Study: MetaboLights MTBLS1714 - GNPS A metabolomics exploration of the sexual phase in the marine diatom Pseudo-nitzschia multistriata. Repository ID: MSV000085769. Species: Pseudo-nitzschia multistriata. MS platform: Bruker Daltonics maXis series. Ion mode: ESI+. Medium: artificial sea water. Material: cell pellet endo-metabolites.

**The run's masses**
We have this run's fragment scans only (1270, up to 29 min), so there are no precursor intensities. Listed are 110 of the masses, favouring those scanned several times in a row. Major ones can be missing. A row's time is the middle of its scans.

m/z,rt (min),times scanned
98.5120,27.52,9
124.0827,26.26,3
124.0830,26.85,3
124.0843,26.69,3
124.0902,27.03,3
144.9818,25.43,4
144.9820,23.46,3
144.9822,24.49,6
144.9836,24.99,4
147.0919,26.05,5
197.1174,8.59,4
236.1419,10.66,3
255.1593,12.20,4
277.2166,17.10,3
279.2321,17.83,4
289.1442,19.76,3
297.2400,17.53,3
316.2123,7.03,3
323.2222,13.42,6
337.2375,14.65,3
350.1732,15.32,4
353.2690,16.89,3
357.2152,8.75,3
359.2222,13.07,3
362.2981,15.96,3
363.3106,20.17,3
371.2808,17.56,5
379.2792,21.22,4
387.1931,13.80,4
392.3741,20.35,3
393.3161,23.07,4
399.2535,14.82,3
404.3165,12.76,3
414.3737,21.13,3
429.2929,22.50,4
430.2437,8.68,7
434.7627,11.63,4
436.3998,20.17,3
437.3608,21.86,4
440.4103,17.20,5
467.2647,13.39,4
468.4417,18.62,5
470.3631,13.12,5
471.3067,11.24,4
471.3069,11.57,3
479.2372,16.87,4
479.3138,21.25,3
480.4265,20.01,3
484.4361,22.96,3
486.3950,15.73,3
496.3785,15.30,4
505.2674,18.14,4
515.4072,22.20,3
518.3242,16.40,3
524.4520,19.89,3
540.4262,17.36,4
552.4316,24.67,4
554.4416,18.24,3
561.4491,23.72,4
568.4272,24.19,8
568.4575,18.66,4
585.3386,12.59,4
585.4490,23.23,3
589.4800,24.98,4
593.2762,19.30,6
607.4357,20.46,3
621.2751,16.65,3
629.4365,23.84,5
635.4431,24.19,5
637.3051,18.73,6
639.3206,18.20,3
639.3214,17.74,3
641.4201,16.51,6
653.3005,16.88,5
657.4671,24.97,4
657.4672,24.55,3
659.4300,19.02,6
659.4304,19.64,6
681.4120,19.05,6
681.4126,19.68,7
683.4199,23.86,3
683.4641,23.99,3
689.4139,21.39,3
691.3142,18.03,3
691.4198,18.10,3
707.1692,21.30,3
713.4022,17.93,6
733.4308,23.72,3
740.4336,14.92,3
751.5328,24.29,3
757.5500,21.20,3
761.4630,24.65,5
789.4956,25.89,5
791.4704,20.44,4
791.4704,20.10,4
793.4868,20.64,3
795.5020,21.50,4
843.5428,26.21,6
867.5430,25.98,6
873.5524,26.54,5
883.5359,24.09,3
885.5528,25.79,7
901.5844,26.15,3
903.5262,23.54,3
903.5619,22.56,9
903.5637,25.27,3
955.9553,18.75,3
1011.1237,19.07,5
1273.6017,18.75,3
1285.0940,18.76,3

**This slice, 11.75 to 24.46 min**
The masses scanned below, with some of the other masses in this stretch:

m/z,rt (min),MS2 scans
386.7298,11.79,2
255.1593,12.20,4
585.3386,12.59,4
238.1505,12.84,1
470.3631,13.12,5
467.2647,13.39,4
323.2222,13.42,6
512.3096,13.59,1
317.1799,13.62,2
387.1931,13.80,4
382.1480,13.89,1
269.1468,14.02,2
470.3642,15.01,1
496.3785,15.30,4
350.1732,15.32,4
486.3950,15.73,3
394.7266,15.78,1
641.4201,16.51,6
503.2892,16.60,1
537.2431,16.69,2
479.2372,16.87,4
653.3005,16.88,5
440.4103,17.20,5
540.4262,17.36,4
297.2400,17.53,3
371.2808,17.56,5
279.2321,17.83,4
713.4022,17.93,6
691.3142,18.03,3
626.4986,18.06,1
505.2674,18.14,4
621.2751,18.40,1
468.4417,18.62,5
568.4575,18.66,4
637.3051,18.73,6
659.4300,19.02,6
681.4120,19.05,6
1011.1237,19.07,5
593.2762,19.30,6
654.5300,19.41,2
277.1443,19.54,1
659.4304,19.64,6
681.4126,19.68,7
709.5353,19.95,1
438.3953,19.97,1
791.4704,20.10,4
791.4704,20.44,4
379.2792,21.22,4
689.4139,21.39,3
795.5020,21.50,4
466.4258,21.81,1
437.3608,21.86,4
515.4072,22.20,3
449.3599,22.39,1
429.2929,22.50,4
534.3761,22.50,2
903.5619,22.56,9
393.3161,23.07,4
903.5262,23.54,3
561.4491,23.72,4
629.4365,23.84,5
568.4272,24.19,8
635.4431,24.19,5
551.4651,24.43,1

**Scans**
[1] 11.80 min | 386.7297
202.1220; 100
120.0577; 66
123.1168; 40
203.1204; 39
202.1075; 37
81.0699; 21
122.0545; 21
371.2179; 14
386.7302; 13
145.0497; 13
By mass alone: 123.1168 C9H15+, 81.0699 C6H9+. No confident formula. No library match.

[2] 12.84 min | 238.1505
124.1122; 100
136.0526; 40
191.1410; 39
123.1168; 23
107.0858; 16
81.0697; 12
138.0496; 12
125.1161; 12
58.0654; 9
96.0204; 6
By mass alone: 81.0697 C6H9+. No confident formula. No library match.

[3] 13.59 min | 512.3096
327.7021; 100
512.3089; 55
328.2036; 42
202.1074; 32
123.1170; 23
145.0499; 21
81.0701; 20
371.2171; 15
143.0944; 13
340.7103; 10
By mass alone: 123.1170 C9H15+, 81.0701 C6H9+. No confident formula. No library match.

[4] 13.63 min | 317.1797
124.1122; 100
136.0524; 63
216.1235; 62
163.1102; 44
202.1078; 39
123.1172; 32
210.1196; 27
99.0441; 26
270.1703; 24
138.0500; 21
By mass alone: 124.1122 C8H14N+, 123.1172 C9H15+. No confident formula. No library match.

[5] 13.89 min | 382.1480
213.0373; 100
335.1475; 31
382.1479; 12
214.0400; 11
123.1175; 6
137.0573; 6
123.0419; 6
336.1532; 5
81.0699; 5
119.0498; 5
Best ion formula, uncertain: C16H25NNaO8+. Confidence 0.64.
Annotated peaks:
  81.0699: C6H9+
  119.0498: C8H7O+
  123.0419: C5H8NaO2+
  123.1175: C9H15+
  137.0573: C6H10NaO2+
  213.0373: C7H10NaO6+ loss of C9H15NO2
  382.1479: C16H25NNaO8+ precursor

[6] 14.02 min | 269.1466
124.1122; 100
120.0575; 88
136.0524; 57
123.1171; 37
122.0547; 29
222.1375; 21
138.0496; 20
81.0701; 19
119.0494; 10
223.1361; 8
By mass alone: 124.1122 C8H14N+, 81.0701 C6H9+. No confident formula. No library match.

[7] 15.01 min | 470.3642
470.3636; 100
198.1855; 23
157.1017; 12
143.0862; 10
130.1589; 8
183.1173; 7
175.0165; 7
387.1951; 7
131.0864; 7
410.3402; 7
Best ion formula, uncertain: C30H48NO3+. Confidence 0.69.
Annotated peaks:
  130.1589: C8H20N+
  131.0864: C10H11+
  143.0862: C11H11+
  157.1017: C12H13+
  183.1173: C14H15+
  198.1855: C12H24NO+
  410.3402: C28H44NO+ loss of C2H4O2
  470.3636: C30H48NO3+ precursor

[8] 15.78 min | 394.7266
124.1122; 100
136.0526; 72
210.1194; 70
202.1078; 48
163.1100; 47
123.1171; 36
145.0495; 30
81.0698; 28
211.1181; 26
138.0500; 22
By mass alone: 124.1122 C8H14N+, 123.1171 C9H15+, 81.0698 C6H9+. No confident formula. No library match.

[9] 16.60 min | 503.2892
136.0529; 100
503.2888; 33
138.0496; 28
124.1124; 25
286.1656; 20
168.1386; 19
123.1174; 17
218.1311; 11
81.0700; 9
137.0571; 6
By mass alone: 124.1124 C8H14N+, 123.1174 C9H15+, 81.0700 C6H9+. No confident formula. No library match.

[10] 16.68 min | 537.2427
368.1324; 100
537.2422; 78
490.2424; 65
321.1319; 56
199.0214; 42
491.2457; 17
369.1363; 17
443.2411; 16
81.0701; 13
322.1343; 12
By mass alone: 81.0701 C6H9+. No confident formula. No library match.

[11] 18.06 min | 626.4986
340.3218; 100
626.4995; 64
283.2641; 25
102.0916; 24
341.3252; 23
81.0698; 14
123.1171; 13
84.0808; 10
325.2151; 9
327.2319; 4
Formula candidates: C36H68NO7+ 0.65. If C36H68NO7+: fragments: 340.3218 C21H42NO2+, 327.2319 C22H31O2+, 325.2151 C22H29O2+, 283.2641 C18H35O2+, 123.1171 C9H15+, 102.0916 C5H12NO+, 84.0808 C5H10N+, 81.0698 C6H9+. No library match.

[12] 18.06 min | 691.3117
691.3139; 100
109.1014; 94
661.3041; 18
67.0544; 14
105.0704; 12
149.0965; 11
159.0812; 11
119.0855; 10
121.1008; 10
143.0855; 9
Losses from the precursor: CH2O to 661.3041. By mass alone: 149.0965 C10H13O+, 143.0855 C11H11+, 121.1008 C9H13+, 119.0855 C9H11+, 109.1014 C8H13+, 105.0704 C8H9+, 67.0544 C5H7+. Formula candidates: C39H47O11+ 0.28. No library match.

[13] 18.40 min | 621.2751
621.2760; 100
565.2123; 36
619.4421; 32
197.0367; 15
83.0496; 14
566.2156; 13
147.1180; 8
Losses from the precursor: C4H8 to 565.2123. By mass alone: 83.0496 C5H7O+. No confident formula. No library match.

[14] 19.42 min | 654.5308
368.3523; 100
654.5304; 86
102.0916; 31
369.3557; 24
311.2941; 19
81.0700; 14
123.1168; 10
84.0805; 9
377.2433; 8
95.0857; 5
Formula candidates: C38H72NO7+ 0.79. If right, neutral C38H71NO7, [M+H]+. If C38H72NO7+: peaks explained: 368.3523 C23H46NO2+, 311.2941 C20H39O2+, 123.1168 C9H15+, 102.0916 C5H12NO+, 95.0857 C7H11+, 84.0805 C5H10N+, 81.0700 C6H9+. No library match.

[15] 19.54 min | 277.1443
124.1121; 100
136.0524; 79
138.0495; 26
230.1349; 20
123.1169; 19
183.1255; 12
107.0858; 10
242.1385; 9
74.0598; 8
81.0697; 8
Best ion formula, uncertain: C16H21O4+. This spectrum alone may not be enough to confirm it. Some main peaks are unassigned, so the spectrum may be mixed.

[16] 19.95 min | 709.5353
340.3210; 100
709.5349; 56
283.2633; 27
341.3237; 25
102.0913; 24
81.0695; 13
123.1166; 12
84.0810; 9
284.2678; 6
By mass alone: 123.1166 C9H15+, 84.0810 C5H10N+, 81.0695 C6H9+. No confident formula. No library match.

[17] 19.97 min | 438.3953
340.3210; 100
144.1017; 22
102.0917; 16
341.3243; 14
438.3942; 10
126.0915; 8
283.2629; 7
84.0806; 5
Best ion formula, uncertain: C27H52NO3+. Confidence 0.73.
Annotated peaks:
  84.0806: C5H10N+
  102.0917: C5H12NO+
  126.0915: C7H12NO+
  144.1017: C7H14NO2+
  283.2629: C18H35O2+ loss of C9H17NO
  340.3210: C21H42NO2+ loss of C6H10O
  438.3942: C27H52NO3+ precursor
Ranked candidates for C27H51NO3 [M+H]+:
  CCCCCCCCCCCCCCCC(=O)OCCN1C(C)(C)CC(=O)CC1(C)C (in silico) (0.13)
  other (0.87)

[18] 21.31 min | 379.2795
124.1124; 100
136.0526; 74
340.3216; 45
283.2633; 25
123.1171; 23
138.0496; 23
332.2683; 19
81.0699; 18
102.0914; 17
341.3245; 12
By mass alone: 124.1124 C8H14N+, 123.1171 C9H15+, 81.0699 C6H9+. No confident formula. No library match.

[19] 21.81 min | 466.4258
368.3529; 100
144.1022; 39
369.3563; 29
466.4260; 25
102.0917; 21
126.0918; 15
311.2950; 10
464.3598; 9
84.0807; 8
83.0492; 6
Best ion formula, uncertain: C29H56NO3+. Confidence 0.64.
Annotated peaks:
  83.0492: C5H7O+
  84.0807: C5H10N+
  102.0917: C5H12NO+
  126.0918: C7H12NO+
  144.1022: C7H14NO2+
  311.2950: C20H39O2+ loss of C9H17NO
  368.3529: C23H46NO2+ loss of C6H10O
  466.4260: C29H56NO3+ precursor
Ranked candidates for C29H55NO3 [M+H]+:
  CCCCCCCCCCCCCCCCCC(=O)OCCN1C(C)(C)CC(=O)CC1(C)C (in silico) (0.14)
  other (0.86)

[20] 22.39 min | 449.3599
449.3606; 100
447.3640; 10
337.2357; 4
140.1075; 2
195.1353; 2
Best ion formula, uncertain: C26H50NaO4+.

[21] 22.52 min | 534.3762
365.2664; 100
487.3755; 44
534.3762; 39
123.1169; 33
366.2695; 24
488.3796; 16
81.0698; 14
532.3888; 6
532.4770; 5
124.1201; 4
Best ion formula, uncertain: C29H53NNaO6+. Confidence 0.63.
Annotated peaks:
  81.0698: C6H9+
  123.1169: C9H15+
  365.2664: C20H38NaO4+ loss of C9H15NO2
  534.3762: C29H53NNaO6+ precursor

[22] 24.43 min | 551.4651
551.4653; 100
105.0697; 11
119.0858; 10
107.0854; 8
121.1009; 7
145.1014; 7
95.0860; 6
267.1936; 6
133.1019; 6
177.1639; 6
By mass alone: 145.1014 C11H13+, 133.1019 C10H13+, 121.1009 C9H13+, 119.0858 C9H11+, 107.0854 C8H11+, 105.0697 C8H9+, 95.0860 C7H11+. Formula candidates: C34H63O5+ 0.32. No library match.

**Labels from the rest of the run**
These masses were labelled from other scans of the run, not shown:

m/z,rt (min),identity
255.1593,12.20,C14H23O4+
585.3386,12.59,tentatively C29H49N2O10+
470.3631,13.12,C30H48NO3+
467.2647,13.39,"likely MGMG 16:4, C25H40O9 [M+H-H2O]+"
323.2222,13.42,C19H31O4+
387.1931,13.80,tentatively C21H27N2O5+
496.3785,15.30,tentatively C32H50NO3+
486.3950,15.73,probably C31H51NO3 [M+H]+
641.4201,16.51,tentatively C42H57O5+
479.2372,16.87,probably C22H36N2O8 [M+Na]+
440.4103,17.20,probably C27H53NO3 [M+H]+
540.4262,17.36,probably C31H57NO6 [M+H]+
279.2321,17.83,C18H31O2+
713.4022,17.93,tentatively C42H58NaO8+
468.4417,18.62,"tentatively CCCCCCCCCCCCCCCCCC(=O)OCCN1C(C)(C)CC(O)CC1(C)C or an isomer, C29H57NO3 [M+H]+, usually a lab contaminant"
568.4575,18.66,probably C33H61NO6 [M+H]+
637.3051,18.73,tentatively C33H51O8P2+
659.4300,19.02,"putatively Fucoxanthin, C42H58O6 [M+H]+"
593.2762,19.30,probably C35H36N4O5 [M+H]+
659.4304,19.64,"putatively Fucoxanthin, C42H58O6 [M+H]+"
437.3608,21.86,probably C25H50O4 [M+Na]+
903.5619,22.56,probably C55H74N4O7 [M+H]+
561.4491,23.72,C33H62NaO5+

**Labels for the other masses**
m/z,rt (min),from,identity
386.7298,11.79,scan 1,unassigned
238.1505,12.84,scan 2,unassigned
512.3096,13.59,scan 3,unassigned
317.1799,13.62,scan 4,unassigned
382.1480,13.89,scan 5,tentatively C16H25NNaO8+
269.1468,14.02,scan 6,unassigned
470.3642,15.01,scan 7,tentatively C30H48NO3+
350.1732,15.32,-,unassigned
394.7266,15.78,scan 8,unassigned
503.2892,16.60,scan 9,unassigned
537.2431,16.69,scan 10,unassigned
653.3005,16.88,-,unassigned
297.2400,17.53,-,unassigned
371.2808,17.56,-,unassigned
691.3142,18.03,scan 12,unassigned
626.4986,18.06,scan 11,unassigned
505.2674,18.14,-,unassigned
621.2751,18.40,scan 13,unassigned
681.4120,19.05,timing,probably [M+Na]+ of the molecule that gives 659.4300 (putatively Fucoxanthin)
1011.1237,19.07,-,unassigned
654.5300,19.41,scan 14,unassigned
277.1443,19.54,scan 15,tentatively C16H21O4+ (the spectrum may be mixed)
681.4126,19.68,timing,probably [M+Na]+ of the molecule that gives 659.4304 (putatively Fucoxanthin)
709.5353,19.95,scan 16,unassigned
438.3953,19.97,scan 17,tentatively C27H52NO3+
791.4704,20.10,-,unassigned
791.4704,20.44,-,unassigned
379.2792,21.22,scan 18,unassigned
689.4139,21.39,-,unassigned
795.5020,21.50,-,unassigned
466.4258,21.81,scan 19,tentatively C29H56NO3+
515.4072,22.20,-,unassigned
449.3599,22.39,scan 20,tentatively C26H50NaO4+
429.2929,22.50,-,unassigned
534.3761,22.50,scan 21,tentatively C29H53NNaO6+
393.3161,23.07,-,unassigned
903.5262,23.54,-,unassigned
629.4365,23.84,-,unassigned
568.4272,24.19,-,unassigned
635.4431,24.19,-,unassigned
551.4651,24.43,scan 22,unassigned

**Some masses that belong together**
- At 19.02 min, 2 masses probably come from one molecule, putatively Fucoxanthin (C42H58O6): 659.4300 [M+H]+ and 681.4120 [M+Na]+.
- At 19.64 min, 2 masses probably come from one molecule, putatively Fucoxanthin (C42H58O6): 659.4304 [M+H]+ and 681.4126 [M+Na]+.